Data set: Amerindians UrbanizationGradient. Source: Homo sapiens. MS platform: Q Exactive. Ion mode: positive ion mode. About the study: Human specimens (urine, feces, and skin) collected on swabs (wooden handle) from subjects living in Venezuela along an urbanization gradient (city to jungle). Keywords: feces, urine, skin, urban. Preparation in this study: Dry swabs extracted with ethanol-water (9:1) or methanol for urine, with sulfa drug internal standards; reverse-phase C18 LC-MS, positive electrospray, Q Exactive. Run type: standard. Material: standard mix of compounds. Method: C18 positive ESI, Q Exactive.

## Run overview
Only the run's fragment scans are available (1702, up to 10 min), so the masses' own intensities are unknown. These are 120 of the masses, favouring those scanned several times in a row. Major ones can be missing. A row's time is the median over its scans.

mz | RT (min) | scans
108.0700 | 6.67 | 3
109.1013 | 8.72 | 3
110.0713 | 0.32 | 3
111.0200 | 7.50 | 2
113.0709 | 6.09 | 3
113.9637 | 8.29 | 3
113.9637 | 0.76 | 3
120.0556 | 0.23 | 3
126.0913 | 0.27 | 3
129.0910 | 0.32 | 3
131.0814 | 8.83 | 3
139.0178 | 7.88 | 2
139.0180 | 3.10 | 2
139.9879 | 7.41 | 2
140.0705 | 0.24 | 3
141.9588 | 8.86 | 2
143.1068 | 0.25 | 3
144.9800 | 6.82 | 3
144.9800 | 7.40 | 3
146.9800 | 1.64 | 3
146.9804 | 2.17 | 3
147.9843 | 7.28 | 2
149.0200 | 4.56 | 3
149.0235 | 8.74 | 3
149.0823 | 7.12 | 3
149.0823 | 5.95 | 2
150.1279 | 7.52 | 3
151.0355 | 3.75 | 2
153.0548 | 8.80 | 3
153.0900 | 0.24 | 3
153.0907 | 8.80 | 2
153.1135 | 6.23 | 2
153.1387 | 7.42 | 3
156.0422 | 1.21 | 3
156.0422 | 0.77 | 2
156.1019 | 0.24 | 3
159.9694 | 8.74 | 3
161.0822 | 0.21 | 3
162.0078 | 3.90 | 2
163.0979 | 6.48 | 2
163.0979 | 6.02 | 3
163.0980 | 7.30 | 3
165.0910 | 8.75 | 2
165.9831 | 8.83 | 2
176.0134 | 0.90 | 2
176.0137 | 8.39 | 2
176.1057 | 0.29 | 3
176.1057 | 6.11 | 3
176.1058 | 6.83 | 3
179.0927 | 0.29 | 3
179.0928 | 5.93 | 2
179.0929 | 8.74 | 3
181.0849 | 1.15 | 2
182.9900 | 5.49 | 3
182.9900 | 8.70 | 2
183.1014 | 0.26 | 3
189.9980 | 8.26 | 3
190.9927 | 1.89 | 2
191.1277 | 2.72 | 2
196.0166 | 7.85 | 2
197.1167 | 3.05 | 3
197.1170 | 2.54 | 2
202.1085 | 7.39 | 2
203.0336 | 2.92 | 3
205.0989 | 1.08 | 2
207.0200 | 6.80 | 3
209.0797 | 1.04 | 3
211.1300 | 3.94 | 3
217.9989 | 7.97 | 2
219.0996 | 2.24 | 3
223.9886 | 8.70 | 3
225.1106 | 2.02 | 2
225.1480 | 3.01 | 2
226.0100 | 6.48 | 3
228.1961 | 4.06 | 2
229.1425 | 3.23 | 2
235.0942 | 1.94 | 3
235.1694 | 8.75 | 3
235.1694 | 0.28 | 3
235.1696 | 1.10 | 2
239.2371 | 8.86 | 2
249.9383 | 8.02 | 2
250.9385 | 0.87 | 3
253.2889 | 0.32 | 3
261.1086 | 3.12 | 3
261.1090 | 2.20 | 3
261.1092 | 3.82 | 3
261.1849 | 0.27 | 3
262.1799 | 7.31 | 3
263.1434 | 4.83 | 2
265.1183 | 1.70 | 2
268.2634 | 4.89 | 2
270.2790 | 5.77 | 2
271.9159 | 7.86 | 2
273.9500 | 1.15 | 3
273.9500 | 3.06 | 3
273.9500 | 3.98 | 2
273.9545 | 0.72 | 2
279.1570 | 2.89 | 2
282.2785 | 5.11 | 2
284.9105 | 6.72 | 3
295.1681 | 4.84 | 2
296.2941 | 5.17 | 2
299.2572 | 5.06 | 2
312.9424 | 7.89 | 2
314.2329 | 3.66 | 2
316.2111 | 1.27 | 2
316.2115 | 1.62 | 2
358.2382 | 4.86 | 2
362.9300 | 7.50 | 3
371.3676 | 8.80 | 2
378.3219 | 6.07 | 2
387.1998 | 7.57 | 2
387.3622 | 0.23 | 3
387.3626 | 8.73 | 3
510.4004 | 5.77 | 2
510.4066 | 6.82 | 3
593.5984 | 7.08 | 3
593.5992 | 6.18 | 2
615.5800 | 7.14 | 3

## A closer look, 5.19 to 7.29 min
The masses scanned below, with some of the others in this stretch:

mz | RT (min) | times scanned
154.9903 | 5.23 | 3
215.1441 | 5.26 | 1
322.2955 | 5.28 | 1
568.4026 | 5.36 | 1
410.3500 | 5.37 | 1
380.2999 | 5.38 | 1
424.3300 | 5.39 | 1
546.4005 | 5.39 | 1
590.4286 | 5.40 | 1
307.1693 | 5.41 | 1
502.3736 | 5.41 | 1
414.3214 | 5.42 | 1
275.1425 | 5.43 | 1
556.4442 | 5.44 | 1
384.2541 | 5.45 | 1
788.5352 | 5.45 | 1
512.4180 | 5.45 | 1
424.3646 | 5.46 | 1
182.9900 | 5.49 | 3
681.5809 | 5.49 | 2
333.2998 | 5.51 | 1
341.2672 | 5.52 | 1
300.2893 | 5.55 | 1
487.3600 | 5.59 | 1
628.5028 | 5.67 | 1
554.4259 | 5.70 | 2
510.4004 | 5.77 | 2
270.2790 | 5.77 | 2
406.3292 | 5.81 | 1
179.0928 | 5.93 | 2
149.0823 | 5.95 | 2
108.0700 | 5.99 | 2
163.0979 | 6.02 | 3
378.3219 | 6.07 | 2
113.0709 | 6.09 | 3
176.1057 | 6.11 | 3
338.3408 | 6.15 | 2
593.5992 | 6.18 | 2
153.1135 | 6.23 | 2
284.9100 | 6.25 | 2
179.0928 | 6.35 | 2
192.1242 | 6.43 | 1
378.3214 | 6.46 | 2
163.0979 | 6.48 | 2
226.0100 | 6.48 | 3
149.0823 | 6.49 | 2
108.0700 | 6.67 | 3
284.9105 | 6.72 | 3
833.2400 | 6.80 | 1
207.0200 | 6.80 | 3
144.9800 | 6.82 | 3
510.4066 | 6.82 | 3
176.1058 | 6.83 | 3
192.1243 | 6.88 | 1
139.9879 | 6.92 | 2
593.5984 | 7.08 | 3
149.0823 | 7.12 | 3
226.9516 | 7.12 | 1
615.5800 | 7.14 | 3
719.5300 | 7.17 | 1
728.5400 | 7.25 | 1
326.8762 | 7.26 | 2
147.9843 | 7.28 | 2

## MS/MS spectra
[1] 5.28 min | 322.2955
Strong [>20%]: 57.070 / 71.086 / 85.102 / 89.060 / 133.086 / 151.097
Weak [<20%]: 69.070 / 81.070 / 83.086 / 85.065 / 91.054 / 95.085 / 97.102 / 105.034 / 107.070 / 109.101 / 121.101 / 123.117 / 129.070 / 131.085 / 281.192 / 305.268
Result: Likely formula C17H36O4 ([M+NH4]+, ion C17H40NO4+). (p = 0.98). Likely class: Organooxygen compounds.
Annotated peaks:
57.070: C4H9+
69.070: C5H9+
71.086: C5H11+
81.070: C6H9+
83.086: C6H11+
85.065: C5H9O+
85.102: C6H13+
91.054: C7H7+
95.085: C7H11+
97.102: C7H13+
107.070: C4H11O3+
109.101: C8H13+
121.101: C9H13+
123.117: C9H15+
151.097: C6H15O4+ loss of C11H25N
305.268: C17H37O4+ loss of NH3
Ranked candidates for C17H36O4 [M+NH4]+:
2-[2-(2-undecoxyethoxy)ethoxy]ethanol, CCCCCCCCCCCOCCOCCOCCO (0.44)
2-[2-[2-(8-methyldecoxy)ethoxy]ethoxy]ethanol, CCC(C)CCCCCCCOCCOCCOCCO (0.04)
not listed (0.52)

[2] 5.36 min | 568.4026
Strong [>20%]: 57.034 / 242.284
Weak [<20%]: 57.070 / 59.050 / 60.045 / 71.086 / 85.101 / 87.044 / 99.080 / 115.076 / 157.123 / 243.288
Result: Low-mass fragments fit 87.044 C4H7O2+, 85.101 C6H13+, 71.086 C5H11+, 59.050 C3H7O+, 57.070 C4H9+, 57.034 C3H5O+. Tentative formulas, best first: C35H54NO5+, score 0.17.

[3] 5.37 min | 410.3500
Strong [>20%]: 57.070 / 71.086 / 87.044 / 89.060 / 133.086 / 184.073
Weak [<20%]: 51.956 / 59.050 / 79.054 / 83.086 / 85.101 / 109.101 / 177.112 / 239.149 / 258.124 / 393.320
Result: Tentative composition C21H48NO6+. A better scan would help confirm this. (p = 0.72).
Annotated peaks:
57.070: C4H9+
59.050: C3H7O+
71.086: C5H11+
79.054: C6H7+
83.086: C6H11+
85.101: C6H13+
87.044: C4H7O2+
109.101: C8H13+
239.149: C10H23O6+ loss of C11H25N
393.320: C21H45O6+ loss of NH3
Ranked candidates for C21H44O6 [M+NH4]+:
2-[2-[2-[2-(2-undecoxyethoxy)ethoxy]ethoxy]ethoxy]ethanol, CCCCCCCCCCCOCCOCCOCCOCCOCCO (0.40)
CC(C)CCCCCCCCOCCOCCOCCOCCOCCO (0.03)
not listed (0.57)

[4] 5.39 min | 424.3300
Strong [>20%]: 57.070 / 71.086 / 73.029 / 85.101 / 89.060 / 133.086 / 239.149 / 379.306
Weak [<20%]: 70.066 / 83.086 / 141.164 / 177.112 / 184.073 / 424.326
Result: Likely formula C21H42O7 ([M+NH4]+, ion C21H46NO7+). (p = 0.82). Likely class: Carboxylic acids and derivatives.
Annotated peaks:
57.070: C4H9+
71.086: C5H11+
73.029: C3H5O2+
83.086: C6H11+
85.101: C6H13+
89.060: C4H9O2+
133.086: C6H13O3+
141.164: C10H21+
177.112: C8H17O4+
239.149: C10H23O6+ loss of C11H23NO
379.306: C20H43O6+ loss of CH3NO
424.326: precursor
Ranked candidates for C21H42O7 [M+NH4]+:
CCCCCCCCCCOCCOCCOCCOCCOCCOC=O (in silico) (0.17)
not listed (0.83)

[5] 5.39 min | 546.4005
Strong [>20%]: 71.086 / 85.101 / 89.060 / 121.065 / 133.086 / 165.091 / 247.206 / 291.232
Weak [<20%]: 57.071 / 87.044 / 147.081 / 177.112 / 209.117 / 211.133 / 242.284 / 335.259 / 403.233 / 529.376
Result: Tentatively CCCCCCCCCc1ccc(OCCOCCOCCOCCOCCOCCOCCO)cc1 or a related isomer (C29H52O8, [M+NH4]+). (p = 0.52). Likely class: Benzene and substituted derivatives.
Annotated peaks:
57.071: C4H9+
71.086: C5H11+
85.101: C6H13+
87.044: C4H7O2+
121.065: C8H9O+
147.081: C10H11O+
165.091: C10H13O2+
209.117: C12H17O3+
242.284: C16H36N+
247.206: C17H27O+
291.232: C19H31O2+
403.233: C20H35O8+ loss of C9H21N
529.376: C29H53O8+ loss of NH3
Ranked candidates for C29H52O8 [M+NH4]+:
CCCCCCCCCc1ccc(OCCOCCOCCOCCOCCOCCOCCO)cc1 (0.22)
CCCCCCC(C)(C)c1ccc(OCCOCCOCCOCCOCCOCCOCCO)cc1 (0.18)
not listed (0.60)

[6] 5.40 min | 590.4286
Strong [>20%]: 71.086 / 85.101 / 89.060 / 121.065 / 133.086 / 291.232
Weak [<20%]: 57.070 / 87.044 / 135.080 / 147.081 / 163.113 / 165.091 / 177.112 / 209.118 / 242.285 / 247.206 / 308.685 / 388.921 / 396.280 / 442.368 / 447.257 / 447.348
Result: Tentatively CCCCCCCCCc1ccc(OCCOCCOCCOCCOCCOCCOCCOCCO)cc1 or a related isomer (C31H56O9, [M+NH4]+). (p = 0.53). Likely class: Phenol ethers.
Annotated peaks:
57.070: C4H9+
71.086: C5H11+
85.101: C6H13+
87.044: C4H7O2+
121.065: C8H9O+
135.080: C9H11O+
147.081: C10H11O+
165.091: C10H13O2+
209.118: C12H17O3+
242.285: C16H36N+
247.206: C17H27O+
291.232: C19H31O2+
447.257: C22H39O9+ loss of C9H21N
447.348: C28H47O4+
Ranked candidates for C31H56O9 [M+NH4]+:
CCCCCCCCCc1ccc(OCCOCCOCCOCCOCCOCCOCCOCCO)cc1 (0.42)
CCCCCCC(C)(C)c1ccc(OCCOCCOCCOCCOCCOCCOCCOCCO)cc1 (0.07)
CCC(C)CCC(CC)c1ccc(OCCOCCOCCOCCOCCOCCOCCOCCO)cc1 (0.03)
not listed (0.48)

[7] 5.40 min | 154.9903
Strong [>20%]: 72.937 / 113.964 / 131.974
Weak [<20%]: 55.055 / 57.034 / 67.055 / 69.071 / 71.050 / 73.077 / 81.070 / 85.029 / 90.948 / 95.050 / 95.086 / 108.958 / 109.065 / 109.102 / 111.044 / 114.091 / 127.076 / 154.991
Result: Reads as iron adduct ion (FeC4H7N2O+). (p = 0.95)

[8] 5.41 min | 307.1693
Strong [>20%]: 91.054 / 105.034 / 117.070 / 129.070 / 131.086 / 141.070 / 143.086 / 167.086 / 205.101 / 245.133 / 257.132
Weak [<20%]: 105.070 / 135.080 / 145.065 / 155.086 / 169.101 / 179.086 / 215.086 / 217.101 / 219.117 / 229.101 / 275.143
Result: Likely formula C21H22O2 ([M+H]+, ion C21H23O2+). (p = 0.75).
Annotated peaks:
91.054: C7H7+
105.034: C7H5O+
105.070: C8H9+
117.070: C9H9+ loss of C12H14O2
129.070: C10H9+ loss of C11H14O2
131.086: C10H11+ loss of C11H12O2
135.080: C9H11O+ loss of C12H12O
141.070: C11H9+ loss of C10H14O2
143.086: C11H11+ loss of C10H12O2
145.065: C10H9O+ loss of C11H14O
155.086: C12H11+ loss of C9H12O2
167.086: C13H11+ loss of C8H12O2
169.101: C13H13+ loss of C8H10O2
179.086: C14H11+ loss of C7H12O2
205.101: C16H13+ loss of C5H10O2
217.101: C17H13+ loss of C4H10O2
219.117: C17H15+ loss of C4H8O2
229.101: C18H13+
245.133: C19H17+ loss of C2H6O2
257.132: C20H17+
275.143: C20H19O+ loss of CH4O

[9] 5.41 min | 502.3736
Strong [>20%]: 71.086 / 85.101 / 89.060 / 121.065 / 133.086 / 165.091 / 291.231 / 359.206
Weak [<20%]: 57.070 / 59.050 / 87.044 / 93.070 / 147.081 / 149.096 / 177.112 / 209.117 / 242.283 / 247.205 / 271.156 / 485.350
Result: Likely formula C27H48O7 ([M+NH4]+, ion C27H52NO7+). (p = 0.98). Likely class: Benzene and substituted derivatives.
Annotated peaks:
57.070: C4H9+
71.086: C5H11+
85.101: C6H13+
87.044: C4H7O2+
121.065: C8H9O+
147.081: C10H11O+
149.096: C10H13O+
165.091: C10H13O2+
209.117: C12H17O3+
247.205: C17H27O+
271.156: C14H23O5+
359.206: C18H31O7+ loss of C9H21N
485.350: C27H49O7+ loss of NH3
Ranked candidates for C27H48O7 [M+NH4]+:
CCCCCCC(C)(C)c1ccc(OCCOCCOCCOCCOCCOCCO)cc1 (0.21)
CCCCCCCCCc1ccc(OCCOCCOCCOCCOCCOCCO)cc1 (0.14)
not listed (0.65)

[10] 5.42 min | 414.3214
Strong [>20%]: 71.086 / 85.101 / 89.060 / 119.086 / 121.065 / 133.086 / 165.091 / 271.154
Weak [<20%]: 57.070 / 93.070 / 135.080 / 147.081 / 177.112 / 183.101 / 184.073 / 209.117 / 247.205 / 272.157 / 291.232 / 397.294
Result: Tentatively nonoxynol 4, CCCCCCCCCc1ccc(OCCOCCOCCOCCO)cc1 or a related isomer (C23H40O5, [M+NH4]+). (p = 0.51).
Annotated peaks:
57.070: C4H9+
71.086: C5H11+
85.101: C6H13+
93.070: C7H9+
119.086: C9H11+
121.065: C8H9O+
147.081: C10H11O+
165.091: C10H13O2+
209.117: C12H17O3+
271.154: C14H23O5+ loss of C9H21N
397.294: C23H41O5+ loss of NH3

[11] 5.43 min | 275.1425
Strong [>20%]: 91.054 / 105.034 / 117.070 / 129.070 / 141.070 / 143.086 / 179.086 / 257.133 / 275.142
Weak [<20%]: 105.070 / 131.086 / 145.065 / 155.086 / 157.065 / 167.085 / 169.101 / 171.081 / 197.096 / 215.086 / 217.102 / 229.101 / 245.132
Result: Likely formula C20H18O ([M+H]+, ion C20H19O+). (p = 0.75).
Annotated peaks:
91.054: C7H7+ loss of C13H12O
105.034: C7H5O+ loss of C13H14
105.070: C8H9+ loss of C12H10O
117.070: C9H9+ loss of C11H10O
129.070: C10H9+ loss of C10H10O
131.086: C10H11+ loss of C10H8O
141.070: C11H9+ loss of C9H10O
143.086: C11H11+ loss of C9H8O
145.065: C10H9O+ loss of C10H10
155.086: C12H11+ loss of C8H8O
157.065: C11H9O+ loss of C9H10
167.085: C13H11+ loss of C7H8O
169.101: C13H13+ loss of C7H6O
171.081: C12H11O+ loss of C8H8
179.086: C14H11+ loss of C6H8O
197.096: C14H13O+ loss of C6H6
215.086: C17H11+ loss of C3H8O
217.102: C17H13+ loss of C3H6O
229.101: C18H13+ loss of C2H6O
245.132: C19H17+ loss of CH2O
257.133: C20H17+ loss of H2O
275.142: precursor

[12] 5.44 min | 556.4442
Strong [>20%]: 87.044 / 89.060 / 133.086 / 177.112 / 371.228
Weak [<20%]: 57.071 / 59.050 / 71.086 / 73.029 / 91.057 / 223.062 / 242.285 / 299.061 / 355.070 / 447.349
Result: Likely Octaethylene glycol monododecyl ether, CCCCCCCCCCCCOCCOCCOCCOCCOCCOCCOCCOCCO or a close isomer (C28H58O9, [M+NH4]+). (p = 0.70). Likely class: Organooxygen compounds.
Annotated peaks:
57.071: C4H9+
59.050: C3H7O+
71.086: C5H11+
73.029: C3H5O2+
87.044: C4H7O2+
89.060: C4H9O2+
133.086: C6H13O3+
177.112: C8H17O4+
242.285: C16H36N+
371.228: C16H35O9+ loss of C12H27N

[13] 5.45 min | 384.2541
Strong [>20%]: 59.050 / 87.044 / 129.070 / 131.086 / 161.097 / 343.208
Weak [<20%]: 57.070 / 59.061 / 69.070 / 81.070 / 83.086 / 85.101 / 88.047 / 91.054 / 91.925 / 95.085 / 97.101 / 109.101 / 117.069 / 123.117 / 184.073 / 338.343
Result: Likely formula C24H30O3 ([M+NH4]+, ion C24H34NO3+). (p = 0.85).
Annotated peaks:
57.070: C4H9+
59.050: C3H7O+
69.070: C5H9+
81.070: C6H9+
83.086: C6H11+
85.101: C6H13+
87.044: C4H7O2+
91.054: C7H7+
95.085: C7H11+
97.101: C7H13+
109.101: C8H13+
117.069: C9H9+
123.117: C9H15+
129.070: C10H9+
131.086: C10H11+
161.097: C11H13O+

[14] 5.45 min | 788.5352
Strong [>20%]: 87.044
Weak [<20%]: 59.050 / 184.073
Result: Low-mass fragments fit 87.044 C4H7O2+, 59.050 C3H7O+.

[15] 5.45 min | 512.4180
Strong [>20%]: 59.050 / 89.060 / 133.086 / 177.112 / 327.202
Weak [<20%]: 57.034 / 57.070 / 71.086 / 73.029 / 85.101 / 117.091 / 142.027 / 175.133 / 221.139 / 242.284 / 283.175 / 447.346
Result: Likely formula C26H54O8 ([M+NH4]+, ion C26H58NO8+). (p = 0.81). Likely class: Organooxygen compounds.
Annotated peaks:
57.034: C3H5O+
57.070: C4H9+
59.050: C3H7O+
71.086: C5H11+
73.029: C3H5O2+
85.101: C6H13+
89.060: C4H9O2+
117.091: C6H13O2+
133.086: C6H13O3+
175.133: C9H19O3+
177.112: C8H17O4+
221.139: C10H21O5+
283.175: C12H27O7+
327.202: C14H31O8+ loss of C12H27N
Ranked candidates for C26H54O8 [M+NH4]+:
Dodecylheptaglycol, CCCCCCCCCCCCOCCOCCOCCOCCOCCOCCOCCO (0.47)
CCCCCCCCCCC(C)OCCOCCOCCOCCOCCOCCOCCO (in silico) (0.03)
not listed (0.50)

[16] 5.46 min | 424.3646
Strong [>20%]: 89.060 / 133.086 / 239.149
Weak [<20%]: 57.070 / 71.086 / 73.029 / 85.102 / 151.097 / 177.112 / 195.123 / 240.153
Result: Likely Laureth-5, CCCCCCCCCCCCOCCOCCOCCOCCOCCO or a close isomer (C22H46O6, [M+NH4]+). (p = 0.78). Likely class: Organooxygen compounds.
Annotated peaks:
57.070: C4H9+
71.086: C5H11+
85.102: C6H13+
151.097: C6H15O4+
195.123: C8H19O5+
239.149: C10H23O6+ loss of C12H27N
Ranked candidates for C22H46O6 [M+NH4]+:
Laureth-5, CCCCCCCCCCCCOCCOCCOCCOCCOCCO (0.49)
CCCCCCCCCCC(C)OCCOCCOCCOCCOCCO (0.17)
CCCCCCCCCC(CC)OCCOCCOCCOCCOCCO (0.09)
CCCCCCCC(CCCC)OCCOCCOCCOCCOCCO (0.04)
not listed (0.21)

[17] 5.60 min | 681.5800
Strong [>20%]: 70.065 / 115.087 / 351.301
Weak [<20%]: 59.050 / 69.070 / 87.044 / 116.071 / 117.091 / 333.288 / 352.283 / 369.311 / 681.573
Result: Tentatively CCCCCCCCCCCCCC(CC(=O)NC(CCCN)C(=O)O)OC(=O)CC(O)CCCCCCCC1CC1CCCCCC or a related isomer (C40H76N2O6, [M+H]+). (p = 0.52). Likely class: Carboxylic acids and derivatives.
Annotated peaks:
59.050: C3H7O+
70.065: C4H8N+
87.044: C4H7O2+
115.087: C5H11N2O+
116.071: C5H10NO2+
351.301: C21H39N2O2+
369.311: C21H41N2O3+
681.573: precursor

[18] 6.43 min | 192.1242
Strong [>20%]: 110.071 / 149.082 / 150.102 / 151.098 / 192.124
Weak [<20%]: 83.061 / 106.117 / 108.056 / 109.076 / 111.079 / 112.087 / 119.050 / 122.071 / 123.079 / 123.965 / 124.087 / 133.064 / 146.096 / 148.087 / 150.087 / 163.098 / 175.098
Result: Ion formula C9H14N5+; adduct and structure open. (p = 0.99).
Annotated peaks:
83.061: C4H7N2+ loss of C5H7N3
108.056: C5H6N3+ loss of C4H8N2
109.076: C6H9N2+ loss of C3H5N3
110.071: C5H8N3+ loss of C4H6N2
112.087: C5H10N3+ loss of C4H4N2
122.071: C6H8N3+ loss of C3H6N2
124.087: C6H10N3+ loss of C3H4N2
148.087: C8H10N3+ loss of CH4N2
149.082: C7H9N4+ loss of C2H5N
150.102: C8H12N3+ loss of CH2N2
151.098: C7H11N4+ loss of C2H3N
163.098: C8H11N4+ loss of CH3N
175.098: C9H11N4+ loss of NH3
192.124: precursor

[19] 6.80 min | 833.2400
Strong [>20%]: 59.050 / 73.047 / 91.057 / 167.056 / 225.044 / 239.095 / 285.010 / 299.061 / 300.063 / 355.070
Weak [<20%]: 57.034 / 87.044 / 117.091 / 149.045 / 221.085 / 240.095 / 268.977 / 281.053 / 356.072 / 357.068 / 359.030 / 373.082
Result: Reads as siloxane background ion. (p = 0.95)

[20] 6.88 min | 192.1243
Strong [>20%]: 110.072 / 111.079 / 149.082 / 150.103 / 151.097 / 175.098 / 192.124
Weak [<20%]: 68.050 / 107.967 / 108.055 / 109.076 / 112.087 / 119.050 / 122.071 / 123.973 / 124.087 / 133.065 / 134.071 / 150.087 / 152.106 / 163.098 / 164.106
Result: Ion formula C9H14N5+; adduct and structure open. (p = 0.99).
Annotated peaks:
68.050: C4H6N+ loss of C5H8N4
108.055: C5H6N3+ loss of C4H8N2
109.076: C6H9N2+ loss of C3H5N3
110.072: C5H8N3+ loss of C4H6N2
112.087: C5H10N3+ loss of C4H4N2
122.071: C6H8N3+ loss of C3H6N2
124.087: C6H10N3+ loss of C3H4N2
133.065: C7H7N3+•
134.071: C7H8N3+ loss of C2H6N2
149.082: C7H9N4+ loss of C2H5N
150.103: C8H12N3+ loss of CH2N2
151.097: C7H11N4+ loss of C2H3N
163.098: C8H11N4+ loss of CH3N
175.098: C9H11N4+ loss of NH3
192.124: precursor

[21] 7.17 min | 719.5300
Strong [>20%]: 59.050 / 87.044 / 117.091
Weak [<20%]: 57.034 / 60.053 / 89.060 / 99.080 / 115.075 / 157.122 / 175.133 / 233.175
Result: Low-mass fragments fit 87.044 C4H7O2+, 59.050 C3H7O+, 57.034 C3H5O+. Tentative formulas, best first: C39H75O11+, score 0.37.

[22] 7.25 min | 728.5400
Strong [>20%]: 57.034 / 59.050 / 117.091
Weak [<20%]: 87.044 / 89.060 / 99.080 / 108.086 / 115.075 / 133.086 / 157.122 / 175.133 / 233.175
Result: Low-mass fragments fit 89.060 C4H9O2+, 87.044 C4H7O2+, 59.050 C3H7O+, 57.034 C3H5O+.

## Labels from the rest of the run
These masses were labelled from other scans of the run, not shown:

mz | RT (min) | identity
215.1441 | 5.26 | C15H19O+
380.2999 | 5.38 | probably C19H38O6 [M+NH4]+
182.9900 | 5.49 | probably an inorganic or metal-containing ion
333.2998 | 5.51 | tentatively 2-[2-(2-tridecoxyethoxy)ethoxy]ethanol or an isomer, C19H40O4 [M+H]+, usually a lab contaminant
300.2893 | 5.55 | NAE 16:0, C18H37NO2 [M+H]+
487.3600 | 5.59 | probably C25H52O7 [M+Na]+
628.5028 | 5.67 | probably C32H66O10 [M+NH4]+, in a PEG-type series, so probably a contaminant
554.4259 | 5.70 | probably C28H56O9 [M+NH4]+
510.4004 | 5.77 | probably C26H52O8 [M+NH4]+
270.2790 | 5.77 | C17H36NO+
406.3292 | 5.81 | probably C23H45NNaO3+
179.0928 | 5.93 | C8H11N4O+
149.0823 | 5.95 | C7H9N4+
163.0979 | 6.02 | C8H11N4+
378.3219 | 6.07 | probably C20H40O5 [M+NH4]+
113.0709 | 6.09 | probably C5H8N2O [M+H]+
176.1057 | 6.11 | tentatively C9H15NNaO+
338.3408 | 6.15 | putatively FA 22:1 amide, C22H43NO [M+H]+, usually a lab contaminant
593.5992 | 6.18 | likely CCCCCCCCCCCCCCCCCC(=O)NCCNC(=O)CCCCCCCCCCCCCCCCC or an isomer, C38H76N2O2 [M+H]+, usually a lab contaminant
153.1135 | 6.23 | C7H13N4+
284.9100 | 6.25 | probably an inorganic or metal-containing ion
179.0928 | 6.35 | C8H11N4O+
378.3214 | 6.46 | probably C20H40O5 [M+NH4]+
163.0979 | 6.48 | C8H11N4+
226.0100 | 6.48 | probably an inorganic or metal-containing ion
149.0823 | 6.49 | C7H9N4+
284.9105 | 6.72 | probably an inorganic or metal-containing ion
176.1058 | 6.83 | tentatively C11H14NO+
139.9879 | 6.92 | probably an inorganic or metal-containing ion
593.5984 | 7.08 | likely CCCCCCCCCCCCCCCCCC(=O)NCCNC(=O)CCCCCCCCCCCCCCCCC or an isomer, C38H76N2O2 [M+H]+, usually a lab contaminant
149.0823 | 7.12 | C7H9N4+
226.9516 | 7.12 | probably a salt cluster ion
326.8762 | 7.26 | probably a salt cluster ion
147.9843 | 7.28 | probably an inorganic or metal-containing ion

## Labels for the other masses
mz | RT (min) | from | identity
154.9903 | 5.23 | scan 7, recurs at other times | probably an iron adduct ion (perhaps background, or a peak's tail)
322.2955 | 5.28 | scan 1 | probably C17H36O4 [M+NH4]+, in a PEG-type series, so probably a contaminant
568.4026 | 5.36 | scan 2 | no label
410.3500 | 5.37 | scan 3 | tentatively C21H48NO6+, in a PEG-type series, so probably a contaminant
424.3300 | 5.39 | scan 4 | probably C21H42O7 [M+NH4]+
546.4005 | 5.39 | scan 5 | tentatively CCCCCCCCCc1ccc(OCCOCCOCCOCCOCCOCCOCCO)cc1 or an isomer, C29H52O8 [M+NH4]+, usually a lab contaminant
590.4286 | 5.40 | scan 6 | tentatively CCCCCCCCCc1ccc(OCCOCCOCCOCCOCCOCCOCCOCCO)cc1 or an isomer, C31H56O9 [M+NH4]+, usually a lab contaminant
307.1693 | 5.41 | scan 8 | probably C21H22O2 [M+H]+
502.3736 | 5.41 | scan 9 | probably C27H48O7 [M+NH4]+, in a PEG-type series, so probably a contaminant
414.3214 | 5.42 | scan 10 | tentatively nonoxynol 4 or an isomer, C23H40O5 [M+NH4]+, usually a lab contaminant
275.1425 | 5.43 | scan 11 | probably C20H18O [M+H]+
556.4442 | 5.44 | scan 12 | likely Octaethylene glycol monododecyl ether or an isomer, C28H58O9 [M+NH4]+, usually a lab contaminant
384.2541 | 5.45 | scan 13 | probably C24H30O3 [M+NH4]+
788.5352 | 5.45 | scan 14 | no label
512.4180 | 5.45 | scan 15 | probably C26H54O8 [M+NH4]+, in a PEG-type series, so probably a contaminant
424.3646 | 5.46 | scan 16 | likely Laureth-5 or an isomer, C22H46O6 [M+NH4]+, usually a lab contaminant
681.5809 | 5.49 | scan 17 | tentatively CCCCCCCCCCCCCC(CC(=O)NC(CCCN)C(=O)O)OC(=O)CC(O)CCCCCCCC1CC1CCCCCC or an isomer, C40H76N2O6 [M+H]+
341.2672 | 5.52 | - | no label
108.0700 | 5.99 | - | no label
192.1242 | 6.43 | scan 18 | C9H14N5+
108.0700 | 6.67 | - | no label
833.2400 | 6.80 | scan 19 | probably a siloxane background ion
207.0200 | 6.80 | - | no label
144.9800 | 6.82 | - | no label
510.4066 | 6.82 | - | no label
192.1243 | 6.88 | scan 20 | C9H14N5+
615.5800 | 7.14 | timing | probably [M+Na]+ of the molecule that gives 593.5984 (C38H76N2O2), usually a lab contaminant
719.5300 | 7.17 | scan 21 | no label
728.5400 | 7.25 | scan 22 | no label

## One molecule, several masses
- At 7.08 min, 2 masses probably come from one molecule, likely CCCCCCCCCCCCCCCCCC(=O)NCCNC(=O)CCCCCCCCCCCCCCCCC or an isomer (C38H76N2O2), usually a lab contaminant: 593.5984 [M+H]+ and 615.5800 [M+Na]+.